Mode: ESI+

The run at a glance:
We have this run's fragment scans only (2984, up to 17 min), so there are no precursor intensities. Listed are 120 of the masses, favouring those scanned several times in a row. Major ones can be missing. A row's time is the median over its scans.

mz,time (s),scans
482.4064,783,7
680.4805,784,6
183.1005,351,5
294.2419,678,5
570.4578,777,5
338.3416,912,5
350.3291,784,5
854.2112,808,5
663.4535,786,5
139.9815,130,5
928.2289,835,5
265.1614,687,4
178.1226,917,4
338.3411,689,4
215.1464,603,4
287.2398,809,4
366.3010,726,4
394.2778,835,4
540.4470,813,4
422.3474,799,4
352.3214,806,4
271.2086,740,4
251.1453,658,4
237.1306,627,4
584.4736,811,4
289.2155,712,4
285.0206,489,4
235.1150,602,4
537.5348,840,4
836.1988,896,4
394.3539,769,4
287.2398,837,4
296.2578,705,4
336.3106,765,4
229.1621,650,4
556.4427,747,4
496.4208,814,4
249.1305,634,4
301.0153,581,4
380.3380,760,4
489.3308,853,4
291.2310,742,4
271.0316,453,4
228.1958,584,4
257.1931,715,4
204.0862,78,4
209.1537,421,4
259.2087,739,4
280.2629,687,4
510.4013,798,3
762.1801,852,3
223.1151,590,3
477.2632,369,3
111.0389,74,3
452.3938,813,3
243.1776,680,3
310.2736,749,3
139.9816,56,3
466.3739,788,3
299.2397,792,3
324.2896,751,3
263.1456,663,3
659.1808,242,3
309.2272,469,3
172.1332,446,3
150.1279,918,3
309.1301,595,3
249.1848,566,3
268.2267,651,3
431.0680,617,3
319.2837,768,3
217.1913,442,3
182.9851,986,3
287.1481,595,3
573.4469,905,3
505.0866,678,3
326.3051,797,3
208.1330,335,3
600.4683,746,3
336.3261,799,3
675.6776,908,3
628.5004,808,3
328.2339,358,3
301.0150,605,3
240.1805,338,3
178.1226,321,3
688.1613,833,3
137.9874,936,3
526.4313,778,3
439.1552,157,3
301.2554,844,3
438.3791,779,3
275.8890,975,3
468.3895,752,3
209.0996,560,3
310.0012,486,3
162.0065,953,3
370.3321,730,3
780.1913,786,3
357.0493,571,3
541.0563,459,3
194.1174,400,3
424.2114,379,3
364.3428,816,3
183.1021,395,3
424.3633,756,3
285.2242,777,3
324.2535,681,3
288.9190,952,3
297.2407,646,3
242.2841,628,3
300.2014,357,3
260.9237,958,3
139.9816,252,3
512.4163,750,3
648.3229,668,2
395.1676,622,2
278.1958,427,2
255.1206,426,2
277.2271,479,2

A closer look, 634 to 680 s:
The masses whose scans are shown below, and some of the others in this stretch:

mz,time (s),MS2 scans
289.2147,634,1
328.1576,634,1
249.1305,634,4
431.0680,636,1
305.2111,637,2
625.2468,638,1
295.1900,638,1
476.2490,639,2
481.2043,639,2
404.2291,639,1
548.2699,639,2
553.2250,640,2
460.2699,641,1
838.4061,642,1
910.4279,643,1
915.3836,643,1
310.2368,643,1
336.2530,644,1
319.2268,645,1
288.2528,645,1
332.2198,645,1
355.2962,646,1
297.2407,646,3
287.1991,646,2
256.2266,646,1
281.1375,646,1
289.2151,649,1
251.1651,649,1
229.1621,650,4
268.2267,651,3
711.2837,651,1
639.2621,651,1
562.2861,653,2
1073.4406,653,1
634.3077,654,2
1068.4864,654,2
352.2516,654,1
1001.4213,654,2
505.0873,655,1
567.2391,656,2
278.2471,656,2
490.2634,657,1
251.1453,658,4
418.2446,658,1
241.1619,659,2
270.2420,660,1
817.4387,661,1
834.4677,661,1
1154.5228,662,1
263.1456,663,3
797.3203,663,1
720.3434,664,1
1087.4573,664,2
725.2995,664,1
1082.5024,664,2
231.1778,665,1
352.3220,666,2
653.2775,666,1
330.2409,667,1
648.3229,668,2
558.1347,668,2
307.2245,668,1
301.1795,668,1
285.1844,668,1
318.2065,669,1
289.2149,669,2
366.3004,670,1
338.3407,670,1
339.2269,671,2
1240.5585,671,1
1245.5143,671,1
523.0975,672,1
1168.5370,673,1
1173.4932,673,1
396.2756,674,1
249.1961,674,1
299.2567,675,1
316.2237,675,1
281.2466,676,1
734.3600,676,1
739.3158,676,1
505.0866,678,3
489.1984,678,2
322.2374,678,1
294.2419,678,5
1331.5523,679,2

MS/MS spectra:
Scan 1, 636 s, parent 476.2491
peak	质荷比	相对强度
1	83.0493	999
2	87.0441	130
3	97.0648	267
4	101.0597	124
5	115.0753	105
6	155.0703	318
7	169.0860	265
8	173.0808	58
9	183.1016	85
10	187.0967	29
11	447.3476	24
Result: Formula candidates: C22H38NO10+ 0.77. The first would be C22H34O10 as [M+NH4]+. Assuming C22H38NO10+: fragment formulas: 183.1016 C10H15O3+, 173.0808 C8H13O4+, 169.0860 C9H13O3+, 155.0703 C8H11O3+, 115.0753 C6H11O2+, 101.0597 C5H9O2+, 97.0648 C6H9O+, 87.0441 C4H7O2+, 83.0493 C5H7O+.

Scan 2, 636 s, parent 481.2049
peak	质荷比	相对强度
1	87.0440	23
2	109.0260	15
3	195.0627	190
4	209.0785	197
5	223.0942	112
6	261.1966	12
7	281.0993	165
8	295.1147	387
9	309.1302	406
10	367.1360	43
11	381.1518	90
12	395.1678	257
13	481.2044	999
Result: Low-mass fragments fit 87.0440 C4H7O2+. Formula candidates: C22H34NaO10+ 0.18.

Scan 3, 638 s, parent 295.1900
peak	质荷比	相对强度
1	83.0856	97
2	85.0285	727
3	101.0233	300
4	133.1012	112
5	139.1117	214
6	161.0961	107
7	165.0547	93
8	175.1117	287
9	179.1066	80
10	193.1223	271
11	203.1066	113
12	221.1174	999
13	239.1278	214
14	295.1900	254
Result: Ion C17H27O4+, likely [M+H]+ of C17H26O4; structure open. Confidence 0.86.
Annotated peaks:
- 295.1900 precursor
- 239.1278 C13H19O4+ loss of C4H8
- 221.1174 C13H17O3+ loss of C4H10O
- 193.1223 C12H17O2+
- 179.1066 C11H15O2+
- 175.1117 C12H15O+
- 165.0547 C9H9O3+
- 161.0961 C11H13O+
- 139.1117 C9H15O+
- 133.1012 C10H13+
- 101.0233 C4H5O3+
- 85.0285 C4H5O2+
- 83.0856 C6H11+

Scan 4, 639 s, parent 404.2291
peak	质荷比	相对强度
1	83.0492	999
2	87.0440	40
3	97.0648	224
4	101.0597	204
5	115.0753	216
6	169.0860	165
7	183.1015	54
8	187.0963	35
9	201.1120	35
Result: Ion C19H34NO8+, likely [M+NH4]+ of C19H30O8; structure open. Confidence 0.83.
Annotated peaks:
- 183.1015 C10H15O3+
- 169.0860 C9H13O3+
- 115.0753 C6H11O2+
- 101.0597 C5H9O2+
- 97.0648 C6H9O+
- 83.0492 C5H7O+

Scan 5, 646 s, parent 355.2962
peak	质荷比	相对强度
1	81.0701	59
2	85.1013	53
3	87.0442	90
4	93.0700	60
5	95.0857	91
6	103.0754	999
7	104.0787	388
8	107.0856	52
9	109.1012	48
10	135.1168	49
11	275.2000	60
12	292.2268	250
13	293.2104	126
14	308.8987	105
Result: Low-mass fragments fit 107.0856 C8H11+, 95.0857 C7H11+, 93.0700 C7H9+, 87.0442 C4H7O2+, 85.1013 C6H13+, 81.0701 C6H9+.

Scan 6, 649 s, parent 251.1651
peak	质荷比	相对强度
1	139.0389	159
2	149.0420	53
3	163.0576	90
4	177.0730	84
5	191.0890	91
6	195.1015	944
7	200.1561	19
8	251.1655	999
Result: [M+H]+ of C15H22O3; best candidate, uncertain: 3,5-Di-Tert-Butyl-4-Hydroxybenzoic Acid, CC(C)(C)c1cc(C(=O)O)cc(C(C)(C)C)c1O. Confidence 0.56.
Possible structures for C15H22O3 [M+H]+ (probability):
- 3,5-Di-Tert-Butyl-4-Hydroxybenzoic Acid, CC(C)(C)c1cc(C(=O)O)cc(C(C)(C)C)c1O, p=56%
- something else, p=44%
Annotated peaks:
- 251.1655 precursor
- 195.1015 C11H15O3+ loss of C4H8
- 139.0389 C7H7O3+

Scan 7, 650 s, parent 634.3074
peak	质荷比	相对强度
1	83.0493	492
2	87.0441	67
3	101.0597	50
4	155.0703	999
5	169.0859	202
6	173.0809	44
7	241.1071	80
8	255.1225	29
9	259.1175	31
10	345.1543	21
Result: Formula candidates: C29H48NO14+ 0.53. The first would be C29H44O14 as [M+NH4]+. Assuming C29H48NO14+: assigned product ions: 241.1071 C12H17O5+, 173.0809 C8H13O4+, 169.0859 C9H13O3+, 155.0703 C8H11O3+, 101.0597 C5H9O2+, 87.0441 C4H7O2+, 83.0493 C5H7O+.

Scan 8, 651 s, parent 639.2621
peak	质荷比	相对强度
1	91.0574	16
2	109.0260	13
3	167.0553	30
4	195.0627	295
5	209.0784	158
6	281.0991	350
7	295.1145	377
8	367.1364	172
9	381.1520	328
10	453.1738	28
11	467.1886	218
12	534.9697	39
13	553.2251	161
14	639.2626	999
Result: Formula candidates: C29H44NaO14+ 0.17.

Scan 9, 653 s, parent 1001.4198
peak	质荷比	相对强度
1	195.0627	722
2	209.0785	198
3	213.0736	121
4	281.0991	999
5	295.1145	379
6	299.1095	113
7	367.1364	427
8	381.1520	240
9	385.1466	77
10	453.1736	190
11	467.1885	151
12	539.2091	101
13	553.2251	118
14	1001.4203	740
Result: Ion formula probably C45H70NaO23+. Confidence 0.51.
Annotated peaks:
- 1001.4203 precursor
- 385.1466 C16H26NaO9+
- 381.1520 C17H26NaO8+
- 367.1364 C16H24NaO8+
- 299.1095 C12H20NaO7+
- 295.1145 C13H20NaO6+
- 281.0991 C12H18NaO6+
- 213.0736 C8H14NaO5+
- 209.0785 C9H14NaO4+
- 195.0627 C8H12NaO4+

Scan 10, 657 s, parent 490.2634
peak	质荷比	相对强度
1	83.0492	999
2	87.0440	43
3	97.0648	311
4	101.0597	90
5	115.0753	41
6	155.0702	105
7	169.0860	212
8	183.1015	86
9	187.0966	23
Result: Ion C23H40NO10+, likely [M+NH4]+ of C23H36O10; structure open. Confidence 0.73.
Annotated peaks:
- 183.1015 C10H15O3+
- 169.0860 C9H13O3+
- 155.0702 C8H11O3+
- 115.0753 C6H11O2+
- 101.0597 C5H9O2+
- 97.0648 C6H9O+
- 87.0440 C4H7O2+
- 83.0492 C5H7O+

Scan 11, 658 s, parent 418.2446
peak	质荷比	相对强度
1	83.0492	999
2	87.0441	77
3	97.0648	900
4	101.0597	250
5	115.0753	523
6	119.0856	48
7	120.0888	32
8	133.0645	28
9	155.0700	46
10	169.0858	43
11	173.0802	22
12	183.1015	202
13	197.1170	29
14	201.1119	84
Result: Ion C20H36NO8+, likely [M+NH4]+ of C20H32O8; structure open. Confidence 0.88.
Annotated peaks:
- 201.1119 C10H17O4+
- 183.1015 C10H15O3+
- 169.0858 C9H13O3+
- 155.0700 C8H11O3+
- 119.0856 C9H11+
- 115.0753 C6H11O2+
- 101.0597 C5H9O2+
- 97.0648 C6H9O+
- 87.0441 C4H7O2+
- 83.0492 C5H7O+

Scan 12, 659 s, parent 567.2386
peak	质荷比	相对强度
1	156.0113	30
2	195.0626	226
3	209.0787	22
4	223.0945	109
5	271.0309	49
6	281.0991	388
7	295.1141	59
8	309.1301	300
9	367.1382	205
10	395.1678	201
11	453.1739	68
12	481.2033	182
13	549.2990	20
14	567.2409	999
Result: Ion C26H40NaO12+, likely [M+Na]+ of C26H40O12; structure open. Confidence 0.79.
Annotated peaks:
- 567.2409 precursor
- 481.2033 C22H34NaO10+ loss of C4H6O2
- 309.1301 C14H22NaO6+
- 295.1141 C13H20NaO6+
- 281.0991 C12H18NaO6+
- 271.0309 C7H11O11+
- 223.0945 C10H16NaO4+
- 209.0787 C9H14NaO4+
- 195.0626 C8H12NaO4+

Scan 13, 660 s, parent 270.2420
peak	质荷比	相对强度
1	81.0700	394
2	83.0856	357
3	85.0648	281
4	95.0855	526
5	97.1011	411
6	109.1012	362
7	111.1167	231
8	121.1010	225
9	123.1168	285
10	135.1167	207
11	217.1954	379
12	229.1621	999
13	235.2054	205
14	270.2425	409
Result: Ion formula C16H32NO2+; adduct and structure open. Confidence 0.99.
Annotated peaks:
- 270.2425 precursor
- 235.2054 C16H27O+ loss of H2O + NH3
- 217.1954 C16H25+ loss of 2 H2O + NH3
- 135.1167 C10H15+
- 123.1168 C9H15+
- 121.1010 C9H13+
- 111.1167 C8H15+
- 109.1012 C8H13+
- 97.1011 C7H13+
- 95.0855 C7H11+
- 85.0648 C5H9O+
- 83.0856 C6H11+
- 81.0700 C6H9+

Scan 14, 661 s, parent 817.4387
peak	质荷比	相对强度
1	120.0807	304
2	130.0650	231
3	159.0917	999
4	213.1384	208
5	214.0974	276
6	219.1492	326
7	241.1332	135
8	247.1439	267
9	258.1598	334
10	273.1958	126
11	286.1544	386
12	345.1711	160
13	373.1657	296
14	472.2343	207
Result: Low-mass fragments fit 159.0917 C10H11N2+, 130.0650 C9H8N+, 120.0807 C8H10N+. Often a marker: 159.0917 (tryptophan immonium), 130.0650 (indole methylene), 120.0807 (phenylalanine immonium); isomers are possible.

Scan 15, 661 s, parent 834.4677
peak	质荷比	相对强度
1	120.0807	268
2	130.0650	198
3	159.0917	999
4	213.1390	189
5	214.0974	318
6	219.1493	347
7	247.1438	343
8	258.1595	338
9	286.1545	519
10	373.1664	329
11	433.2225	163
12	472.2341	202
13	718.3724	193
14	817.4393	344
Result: Ion formula probably C46H60N9O6+. Confidence 0.59.
Annotated peaks:
- 817.4393 C46H57N8O6+ loss of NH3
- 718.3724 C41H48N7O5+
- 472.2341 C27H30N5O3+
- 433.2225 C25H29N4O3+
- 286.1545 C16H20N3O2+
- 258.1595 C15H20N3O+
- 247.1438 C14H19N2O2+
- 219.1493 C13H19N2O+
- 214.0974 C12H12N3O+
- 213.1390 C14H17N2+
- 159.0917 C10H11N2+
- 130.0650 C9H8N+
- 120.0807 C8H10N+

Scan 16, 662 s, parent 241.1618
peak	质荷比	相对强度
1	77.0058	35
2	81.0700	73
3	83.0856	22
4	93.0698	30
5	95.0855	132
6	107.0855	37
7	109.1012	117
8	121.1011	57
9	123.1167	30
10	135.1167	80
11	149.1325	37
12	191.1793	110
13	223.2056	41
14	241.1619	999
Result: Ion C14H25OS+, likely [M+H]+ of C14H24OS; structure open. Confidence 0.87.
Annotated peaks:
- 241.1619 precursor
- 191.1793 C14H23+ loss of H2OS
- 149.1325 C11H17+ loss of C3H8OS
- 135.1167 C10H15+
- 123.1167 C9H15+
- 121.1011 C9H13+
- 109.1012 C8H13+
- 107.0855 C8H11+
- 95.0855 C7H11+
- 93.0698 C7H9+
- 83.0856 C6H11+
- 81.0700 C6H9+
- 77.0058 C2H5OS+

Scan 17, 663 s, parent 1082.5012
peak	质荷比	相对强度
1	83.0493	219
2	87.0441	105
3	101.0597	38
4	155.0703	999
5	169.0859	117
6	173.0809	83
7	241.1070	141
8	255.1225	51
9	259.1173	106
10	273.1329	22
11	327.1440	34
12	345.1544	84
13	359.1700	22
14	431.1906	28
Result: Ion formula probably C49H80NO25+. Confidence 0.53.
Annotated peaks:
- 345.1544 C16H25O8+
- 259.1173 C12H19O6+
- 255.1225 C13H19O5+
- 241.1070 C12H17O5+
- 173.0809 C8H13O4+
- 169.0859 C9H13O3+
- 155.0703 C8H11O3+
- 87.0441 C4H7O2+
- 83.0493 C5H7O+

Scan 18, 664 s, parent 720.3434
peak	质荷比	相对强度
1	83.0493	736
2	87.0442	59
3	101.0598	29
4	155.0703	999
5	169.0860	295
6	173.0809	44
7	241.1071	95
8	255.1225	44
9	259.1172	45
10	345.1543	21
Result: Formula candidates: C33H54NO16+ 0.68. The first would be C33H50O16 as [M+NH4]+. Assuming C33H54NO16+: peaks explained: 259.1172 C12H19O6+, 255.1225 C13H19O5+, 241.1071 C12H17O5+, 173.0809 C8H13O4+, 169.0860 C9H13O3+, 155.0703 C8H11O3+, 87.0442 C4H7O2+, 83.0493 C5H7O+.

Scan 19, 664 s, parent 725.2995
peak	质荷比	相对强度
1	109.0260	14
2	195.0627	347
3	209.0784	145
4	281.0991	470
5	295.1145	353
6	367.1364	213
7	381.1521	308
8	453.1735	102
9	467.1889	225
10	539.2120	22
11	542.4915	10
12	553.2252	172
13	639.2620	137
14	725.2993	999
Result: Formula candidates: C33H50NaO16+ 0.49.

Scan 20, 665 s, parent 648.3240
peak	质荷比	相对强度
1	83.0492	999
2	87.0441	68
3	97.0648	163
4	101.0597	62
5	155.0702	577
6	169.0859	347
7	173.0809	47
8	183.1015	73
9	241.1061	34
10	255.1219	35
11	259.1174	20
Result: Ion C30H50NO14+, likely [M+NH4]+ of C30H46O14; structure open. Confidence 0.88. Class: Carboxylic acids and derivatives.
Annotated peaks:
- 183.1015 C10H15O3+
- 173.0809 C8H13O4+
- 169.0859 C9H13O3+
- 155.0702 C8H11O3+
- 101.0597 C5H9O2+
- 97.0648 C6H9O+
- 87.0441 C4H7O2+
- 83.0492 C5H7O+

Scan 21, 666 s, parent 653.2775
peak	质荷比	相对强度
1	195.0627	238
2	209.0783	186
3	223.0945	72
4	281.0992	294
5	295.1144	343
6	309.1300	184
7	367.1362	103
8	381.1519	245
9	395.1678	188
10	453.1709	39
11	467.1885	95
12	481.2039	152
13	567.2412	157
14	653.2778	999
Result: Comes out with scan 20, and together they fit one molecule, C30H46O14, as [M+NH4]+ there and [M+Na]+ here. That would make the ion C30H46NaO14+.
Annotated peaks:
- 653.2778 precursor
- 453.1709 C20H30NaO10+
- 381.1519 C17H26NaO8+
- 367.1362 C16H24NaO8+
- 309.1300 C14H22NaO6+
- 295.1144 C13H20NaO6+
- 281.0992 C12H18NaO6+
- 223.0945 C10H16NaO4+
- 209.0783 C9H14NaO4+
- 195.0627 C8H12NaO4+

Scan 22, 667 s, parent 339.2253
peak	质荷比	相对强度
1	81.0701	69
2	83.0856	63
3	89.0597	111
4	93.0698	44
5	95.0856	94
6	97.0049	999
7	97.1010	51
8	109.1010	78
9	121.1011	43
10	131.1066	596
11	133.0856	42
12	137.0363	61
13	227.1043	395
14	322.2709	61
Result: Low-mass fragments fit 109.1010 C8H13+, 97.1010 C7H13+, 95.0856 C7H11+, 89.0597 C4H9O2+, 83.0856 C6H11+, 81.0701 C6H9+.

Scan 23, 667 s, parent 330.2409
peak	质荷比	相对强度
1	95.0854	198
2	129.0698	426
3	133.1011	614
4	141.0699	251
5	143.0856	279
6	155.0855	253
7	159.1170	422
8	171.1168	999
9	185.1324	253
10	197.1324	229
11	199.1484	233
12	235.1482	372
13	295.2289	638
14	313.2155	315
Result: Losses from the precursor: NH3 to 313.2155. Formula candidates: C21H32NO2+ 0.87. The first would be C21H31NO2 as [M+H]+. Assuming C21H32NO2+: peaks explained: 313.2155 C21H29O2+, 235.1482 C18H19+, 199.1484 C15H19+, 197.1324 C15H17+, 185.1324 C14H17+, 171.1168 C13H15+, 159.1170 C12H15+, 155.0855 C12H11+, 143.0856 C11H11+, 141.0699 C11H9+, 133.1011 C10H13+, 129.0698 C10H9+, 95.0854 C7H11+.

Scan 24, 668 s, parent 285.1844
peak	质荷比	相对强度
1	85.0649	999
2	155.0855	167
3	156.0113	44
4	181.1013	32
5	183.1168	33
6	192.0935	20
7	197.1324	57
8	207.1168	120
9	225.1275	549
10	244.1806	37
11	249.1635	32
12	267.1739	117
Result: Ion formula C19H25O2+; adduct and structure open. Confidence 1.00.
Annotated peaks:
- 267.1739 C19H23O+ loss of H2O
- 225.1275 C16H17O+ loss of C3H8O
- 207.1168 C16H15+
- 197.1324 C15H17+ loss of C4H8O2
- 155.0855 C12H11+
- 85.0649 C5H9O+

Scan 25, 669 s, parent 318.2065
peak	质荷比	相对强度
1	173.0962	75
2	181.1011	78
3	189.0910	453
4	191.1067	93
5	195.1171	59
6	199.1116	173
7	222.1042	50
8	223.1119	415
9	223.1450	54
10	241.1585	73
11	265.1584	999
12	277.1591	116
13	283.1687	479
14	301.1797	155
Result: Ion C19H28NO3+, likely [M+NH4]+ of C19H24O3; structure open. Confidence 0.91.
Annotated peaks:
- 301.1797 C19H25O3+ loss of NH3
- 283.1687 C19H23O2+ loss of H2O + NH3
- 265.1584 C19H21O+ loss of 2 H2O + NH3
- 241.1585 C17H21O+ loss of C2H7NO2
- 223.1119 C16H15O+
- 199.1116 C14H15O+
- 191.1067 C12H15O2+
- 189.0910 C12H13O2+
- 173.0962 C12H13O+

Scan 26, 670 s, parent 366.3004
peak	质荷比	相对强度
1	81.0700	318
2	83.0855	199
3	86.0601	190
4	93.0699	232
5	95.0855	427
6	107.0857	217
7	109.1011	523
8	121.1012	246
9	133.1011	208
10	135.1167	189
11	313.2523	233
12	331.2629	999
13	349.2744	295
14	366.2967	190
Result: Ion formula C22H40NO3+; adduct and structure open. Confidence 0.99.
Annotated peaks:
- 366.2967 precursor
- 349.2744 C22H37O3+ loss of NH3
- 331.2629 C22H35O2+ loss of H2O + NH3
- 313.2523 C22H33O+ loss of 2 H2O + NH3
- 135.1167 C10H15+
- 133.1011 C10H13+
- 121.1012 C9H13+
- 109.1011 C8H13+
- 107.0857 C8H11+
- 95.0855 C7H11+
- 93.0699 C7H9+
- 83.0855 C6H11+
- 81.0700 C6H9+

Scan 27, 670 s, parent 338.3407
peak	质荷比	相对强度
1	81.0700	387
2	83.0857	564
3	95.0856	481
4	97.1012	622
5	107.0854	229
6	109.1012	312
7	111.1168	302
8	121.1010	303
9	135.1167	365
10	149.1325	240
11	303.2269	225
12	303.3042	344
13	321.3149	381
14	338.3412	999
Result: Ion C22H44NO+, likely [M+H]+ of C22H43NO; structure open. Confidence 0.97.
Annotated peaks:
- 338.3412 precursor
- 321.3149 C22H41O+ loss of NH3
- 303.3042 C22H39+ loss of H2O + NH3
- 149.1325 C11H17+
- 135.1167 C10H15+
- 121.1010 C9H13+
- 111.1168 C8H15+
- 109.1012 C8H13+
- 107.0854 C8H11+
- 97.1012 C7H13+
- 95.0856 C7H11+
- 83.0857 C6H11+
- 81.0700 C6H9+

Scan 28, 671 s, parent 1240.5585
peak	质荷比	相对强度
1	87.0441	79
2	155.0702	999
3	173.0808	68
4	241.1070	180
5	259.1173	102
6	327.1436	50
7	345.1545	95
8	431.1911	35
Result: Ion C56H90NO29+, likely [M+NH4]+ of C56H86O29; structure open. Confidence 0.95. Class: Carboxylic acids and derivatives.
Possible structures for C56H86O29 [M+NH4]+ (probability):
- CC(O)CC(=O)OC(C)CC(=O)OC(C)CC(=O)OC(C)CC(=O)OC(C)CC(=O)OC(C)CC(=O)OC(C)CC(=O)OC(C)CC(=O)OC(C)CC(=O)OC(C)CC(=O)OC(C)CC(=O)OC(C)CC(=O)OC(C)CC(=O)OC(C)CC(=O)O (in silico), p=21%
- something else, p=79%
Annotated peaks:
- 345.1545 C16H25O8+
- 327.1436 C16H23O7+
- 259.1173 C12H19O6+
- 241.1070 C12H17O5+
- 173.0808 C8H13O4+
- 155.0702 C8H11O3+
- 87.0441 C4H7O2+

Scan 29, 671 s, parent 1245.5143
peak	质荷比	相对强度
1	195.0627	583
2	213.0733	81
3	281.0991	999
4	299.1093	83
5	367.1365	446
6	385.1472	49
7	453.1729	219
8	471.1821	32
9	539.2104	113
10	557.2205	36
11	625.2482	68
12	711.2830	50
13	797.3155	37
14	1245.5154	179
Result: Appears at about the same time as scan 28, and together they fit one molecule, C56H86O29, as [M+NH4]+ there and [M+Na]+ here. The ion is then C56H86NaO29+.
Possible structures for C56H86O29 [M+Na]+ (probability):
- CC(O)CC(=O)OC(C)CC(=O)OC(C)CC(=O)OC(C)CC(=O)OC(C)CC(=O)OC(C)CC(=O)OC(C)CC(=O)OC(C)CC(=O)OC(C)CC(=O)OC(C)CC(=O)OC(C)CC(=O)OC(C)CC(=O)OC(C)CC(=O)OC(C)CC(=O)O (in silico), p=22%
- something else, p=78%
Annotated peaks:
- 1245.5154 precursor
- 299.1093 C12H20NaO7+
- 281.0991 C12H18NaO6+
- 213.0733 C8H14NaO5+
- 195.0627 C8H12NaO4+

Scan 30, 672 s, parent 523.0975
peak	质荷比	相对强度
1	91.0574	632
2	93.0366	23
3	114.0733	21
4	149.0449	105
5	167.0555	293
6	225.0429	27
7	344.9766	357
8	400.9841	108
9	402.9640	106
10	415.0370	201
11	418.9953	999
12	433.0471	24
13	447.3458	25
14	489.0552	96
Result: Likely siloxane background ion. Confidence 0.95.

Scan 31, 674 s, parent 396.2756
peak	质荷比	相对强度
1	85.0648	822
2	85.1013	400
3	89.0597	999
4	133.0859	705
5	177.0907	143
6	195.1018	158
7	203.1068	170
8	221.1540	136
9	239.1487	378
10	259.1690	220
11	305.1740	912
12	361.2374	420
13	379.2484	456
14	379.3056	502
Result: Ion C22H38NO5+, likely [M+NH4]+ of C22H34O5; structure open. A better scan would help confirm this. Confidence 0.75.
Annotated peaks:
- 379.2484 C22H35O5+ loss of NH3
- 361.2374 C22H33O4+ loss of H2O + NH3
- 221.1540 C14H21O2+
- 203.1068 C13H15O2+
- 195.1018 C11H15O3+
- 177.0907 C11H13O2+
- 85.1013 C6H13+
- 85.0648 C5H9O+

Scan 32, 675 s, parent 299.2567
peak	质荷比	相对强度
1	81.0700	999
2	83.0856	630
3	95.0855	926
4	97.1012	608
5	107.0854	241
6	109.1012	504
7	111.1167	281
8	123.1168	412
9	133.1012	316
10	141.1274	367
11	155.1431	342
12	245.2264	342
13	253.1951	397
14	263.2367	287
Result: Ion C18H35O3+, likely [M+H]+ of C18H34O3; structure open. Confidence 0.81.
Possible structures for C18H34O3 [M+H]+ (probability):
- FA 18:1+1O, CCCCCCCCC1OC1CCCCCCCC(=O)O, p=24%
- 10-Oxooctadecanoic acid, CCCCCCCCC(=O)CCCCCCCCC(=O)O, p=5%
- 12-Oxooctadecanoic acid, CCCCCCC(=O)CCCCCCCCCCC(=O)O, p=4%
- something else, p=67%
Annotated peaks:
- 263.2367 C18H31O+ loss of 2 H2O
- 245.2264 C18H29+ loss of 3 H2O
- 155.1431 C10H19O+
- 141.1274 C9H17O+
- 133.1012 C10H13+
- 123.1168 C9H15+
- 111.1167 C8H15+
- 109.1012 C8H13+
- 107.0854 C8H11+
- 97.1012 C7H13+
- 95.0855 C7H11+
- 83.0856 C6H11+
- 81.0700 C6H9+

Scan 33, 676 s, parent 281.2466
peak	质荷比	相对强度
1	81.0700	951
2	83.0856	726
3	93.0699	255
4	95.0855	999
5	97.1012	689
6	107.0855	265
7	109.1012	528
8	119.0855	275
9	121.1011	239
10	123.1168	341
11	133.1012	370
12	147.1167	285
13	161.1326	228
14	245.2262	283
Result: Elutes with scan 32, and the two masses fit one molecule, C18H34O3, as [M+H]+ there and [M+H-H2O]+ here. The ion is then C18H33O2+.
Annotated peaks:
- 245.2262 C18H29+ loss of 2 H2O
- 147.1167 C11H15+
- 133.1012 C10H13+
- 123.1168 C9H15+
- 121.1011 C9H13+
- 119.0855 C9H11+
- 109.1012 C8H13+
- 107.0855 C8H11+
- 97.1012 C7H13+
- 95.0855 C7H11+
- 93.0699 C7H9+
- 83.0856 C6H11+
- 81.0700 C6H9+

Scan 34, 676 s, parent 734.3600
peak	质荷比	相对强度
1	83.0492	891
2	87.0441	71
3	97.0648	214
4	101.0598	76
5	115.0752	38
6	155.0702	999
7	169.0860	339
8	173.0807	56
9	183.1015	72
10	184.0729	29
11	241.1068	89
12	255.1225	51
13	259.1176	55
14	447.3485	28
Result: Ion C34H56NO16+, likely [M+NH4]+ of C34H52O16; structure open. Confidence 0.90.
Annotated peaks:
- 259.1176 C12H19O6+
- 255.1225 C13H19O5+
- 241.1068 C12H17O5+
- 183.1015 C10H15O3+
- 173.0807 C8H13O4+
- 169.0860 C9H13O3+
- 155.0702 C8H11O3+
- 101.0598 C5H9O2+
- 97.0648 C6H9O+
- 87.0441 C4H7O2+
- 83.0492 C5H7O+

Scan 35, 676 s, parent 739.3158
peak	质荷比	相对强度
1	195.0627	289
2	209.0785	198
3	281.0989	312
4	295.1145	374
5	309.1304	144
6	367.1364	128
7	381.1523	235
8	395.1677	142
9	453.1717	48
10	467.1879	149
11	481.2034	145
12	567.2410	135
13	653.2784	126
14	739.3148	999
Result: Appears at about the same time as scan 34, and the two masses fit one molecule, C34H52O16, as [M+NH4]+ there and [M+Na]+ here. That would make the ion C34H52NaO16+.
Annotated peaks:
- 739.3148 precursor
- 481.2034 C22H34NaO10+
- 467.1879 C21H32NaO10+
- 453.1717 C20H30NaO10+
- 367.1364 C16H24NaO8+
- 309.1304 C14H22NaO6+
- 295.1145 C13H20NaO6+
- 281.0989 C12H18NaO6+
- 209.0785 C9H14NaO4+
- 195.0627 C8H12NaO4+

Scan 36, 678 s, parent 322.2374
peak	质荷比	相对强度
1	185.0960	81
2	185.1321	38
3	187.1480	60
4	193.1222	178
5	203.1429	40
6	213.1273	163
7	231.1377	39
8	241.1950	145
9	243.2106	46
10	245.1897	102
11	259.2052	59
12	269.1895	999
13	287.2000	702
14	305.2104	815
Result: Ion C19H32NO3+, likely [M+NH4]+ of C19H28O3; structure open. Confidence 0.97.
Annotated peaks:
- 305.2104 C19H29O3+ loss of NH3
- 287.2000 C19H27O2+ loss of H2O + NH3
- 269.1895 C19H25O+ loss of 2 H2O + NH3
- 259.2052 C18H27O+ loss of CH5NO2
- 245.1897 C17H25O+ loss of C2H7NO2
- 243.2106 C18H27+ loss of CH5NO3
- 241.1950 C18H25+
- 193.1222 C12H17O2+
- 187.1480 C14H19+

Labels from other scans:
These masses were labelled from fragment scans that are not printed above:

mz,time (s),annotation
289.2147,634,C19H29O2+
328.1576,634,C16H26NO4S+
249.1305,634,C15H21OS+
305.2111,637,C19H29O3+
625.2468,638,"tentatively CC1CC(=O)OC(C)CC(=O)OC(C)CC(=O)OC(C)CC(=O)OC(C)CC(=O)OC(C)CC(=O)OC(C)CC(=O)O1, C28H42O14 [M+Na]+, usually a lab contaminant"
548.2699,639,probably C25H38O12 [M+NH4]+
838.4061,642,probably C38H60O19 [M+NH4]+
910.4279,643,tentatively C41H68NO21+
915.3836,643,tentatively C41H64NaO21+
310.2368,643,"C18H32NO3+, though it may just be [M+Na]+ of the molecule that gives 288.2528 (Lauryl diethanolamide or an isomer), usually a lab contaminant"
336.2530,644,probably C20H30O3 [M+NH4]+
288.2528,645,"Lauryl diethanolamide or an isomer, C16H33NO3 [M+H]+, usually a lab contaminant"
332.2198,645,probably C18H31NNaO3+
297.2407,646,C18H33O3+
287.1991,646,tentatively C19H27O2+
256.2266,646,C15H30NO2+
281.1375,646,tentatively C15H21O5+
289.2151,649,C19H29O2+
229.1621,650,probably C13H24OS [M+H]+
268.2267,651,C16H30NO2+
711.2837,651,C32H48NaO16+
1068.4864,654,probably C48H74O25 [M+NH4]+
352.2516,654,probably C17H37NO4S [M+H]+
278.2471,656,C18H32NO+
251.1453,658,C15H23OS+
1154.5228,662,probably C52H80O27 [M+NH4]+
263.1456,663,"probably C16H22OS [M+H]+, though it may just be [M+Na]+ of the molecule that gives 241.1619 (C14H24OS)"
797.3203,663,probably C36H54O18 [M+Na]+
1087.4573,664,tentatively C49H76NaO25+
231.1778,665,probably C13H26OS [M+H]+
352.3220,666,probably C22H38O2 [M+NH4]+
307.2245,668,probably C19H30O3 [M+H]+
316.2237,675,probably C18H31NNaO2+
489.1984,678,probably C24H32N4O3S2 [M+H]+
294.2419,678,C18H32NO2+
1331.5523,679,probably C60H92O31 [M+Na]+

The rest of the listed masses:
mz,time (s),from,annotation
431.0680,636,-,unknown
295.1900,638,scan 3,probably C17H26O4 [M+H]+
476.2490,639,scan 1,unknown
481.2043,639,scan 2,unknown
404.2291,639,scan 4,probably C19H30O8 [M+NH4]+
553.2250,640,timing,probably [M+Na]+ of the molecule that gives 548.2699 (C25H38O12)
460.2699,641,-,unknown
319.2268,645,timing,probably [M+H]+ of the molecule that gives 336.2530 (C20H30O3)
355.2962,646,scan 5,unknown
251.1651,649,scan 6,"tentatively 3,5-Di-Tert-Butyl-4-Hydroxybenzoic Acid, C15H22O3 [M+H]+, usually a lab contaminant"
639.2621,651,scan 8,unknown
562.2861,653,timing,probably [M+NH4]+ of the molecule that gives 567.2391 (C26H40O12)
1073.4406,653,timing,probably [M+Na]+ of the molecule that gives 1068.4864 (C48H74O25)
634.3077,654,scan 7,unknown
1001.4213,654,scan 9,tentatively C45H70NaO23+
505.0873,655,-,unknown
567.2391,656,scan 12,probably C26H40O12 [M+Na]+
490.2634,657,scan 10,probably C23H36O10 [M+NH4]+
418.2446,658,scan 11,probably C20H32O8 [M+NH4]+
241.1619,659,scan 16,probably C14H24OS [M+H]+
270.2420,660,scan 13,C16H32NO2+
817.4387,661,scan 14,unknown
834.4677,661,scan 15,tentatively C46H60N9O6+
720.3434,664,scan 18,unknown
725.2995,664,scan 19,unknown
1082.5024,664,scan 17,tentatively C49H80NO25+
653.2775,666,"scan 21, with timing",probably [M+Na]+ of the molecule that gives 648.3229 (C30H46O14)
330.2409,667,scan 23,unknown
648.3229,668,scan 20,probably C30H46O14 [M+NH4]+
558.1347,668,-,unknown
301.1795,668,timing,probably [M+H]+ of the molecule that gives 318.2065 (C19H24O3)
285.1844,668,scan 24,C19H25O2+
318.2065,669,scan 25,probably C19H24O3 [M+NH4]+
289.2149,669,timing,probably [M+H-H2O]+ of the molecule that gives 307.2245 (C19H30O3)
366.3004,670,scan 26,C22H40NO3+
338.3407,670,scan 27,probably C22H43NO [M+H]+
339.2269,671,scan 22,unknown
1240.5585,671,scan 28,probably C56H86O29 [M+NH4]+
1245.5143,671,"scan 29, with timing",probably [M+Na]+ of the molecule that gives 1240.5585 (C56H86O29)
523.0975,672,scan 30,probably a siloxane background ion
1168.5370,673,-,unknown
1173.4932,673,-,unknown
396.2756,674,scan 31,probably C22H34O5 [M+NH4]+
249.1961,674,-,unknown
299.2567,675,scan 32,probably C18H34O3 [M+H]+
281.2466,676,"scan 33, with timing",probably [M+H-H2O]+ of the molecule that gives 299.2567 (C18H34O3)
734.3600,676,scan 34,probably C34H52O16 [M+NH4]+
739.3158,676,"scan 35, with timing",probably [M+Na]+ of the molecule that gives 734.3600 (C34H52O16)
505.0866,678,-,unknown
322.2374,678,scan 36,probably C19H28O3 [M+NH4]+

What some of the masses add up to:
- At 639 s, 2 masses probably come from one molecule, C25H38O12: 548.2699 [M+NH4]+ and 553.2250 [M+Na]+.
- At 644 s, 2 masses probably come from one molecule, C20H30O3: 336.2530 [M+NH4]+ and 319.2268 [M+H]+.
- At 654 s, 2 masses probably come from one molecule, C48H74O25: 1068.4864 [M+NH4]+ and 1073.4406 [M+Na]+.
- At 656 s, 2 masses probably come from one molecule, C26H40O12: 567.2391 [M+Na]+ and 562.2861 [M+NH4]+.
- At 668 s, 2 masses probably come from one molecule, C30H46O14: 648.3229 [M+NH4]+ and 653.2775 [M+Na]+.
- At 668 s, 2 masses probably come from one molecule, C19H30O3: 307.2245 [M+H]+ and 289.2149 [M+H-H2O]+.
- At 669 s, 2 masses probably come from one molecule, C19H24O3: 318.2065 [M+NH4]+ and 301.1795 [M+H]+.
- At 671 s, 2 masses probably come from one molecule, C56H86O29: 1240.5585 [M+NH4]+ and 1245.5143 [M+Na]+.
- At 675 s, 2 masses probably come from one molecule, C18H34O3: 299.2567 [M+H]+ and 281.2466 [M+H-H2O]+.
- At 676 s, 2 masses probably come from one molecule, C34H52O16: 734.3600 [M+NH4]+ and 739.3158 [M+Na]+.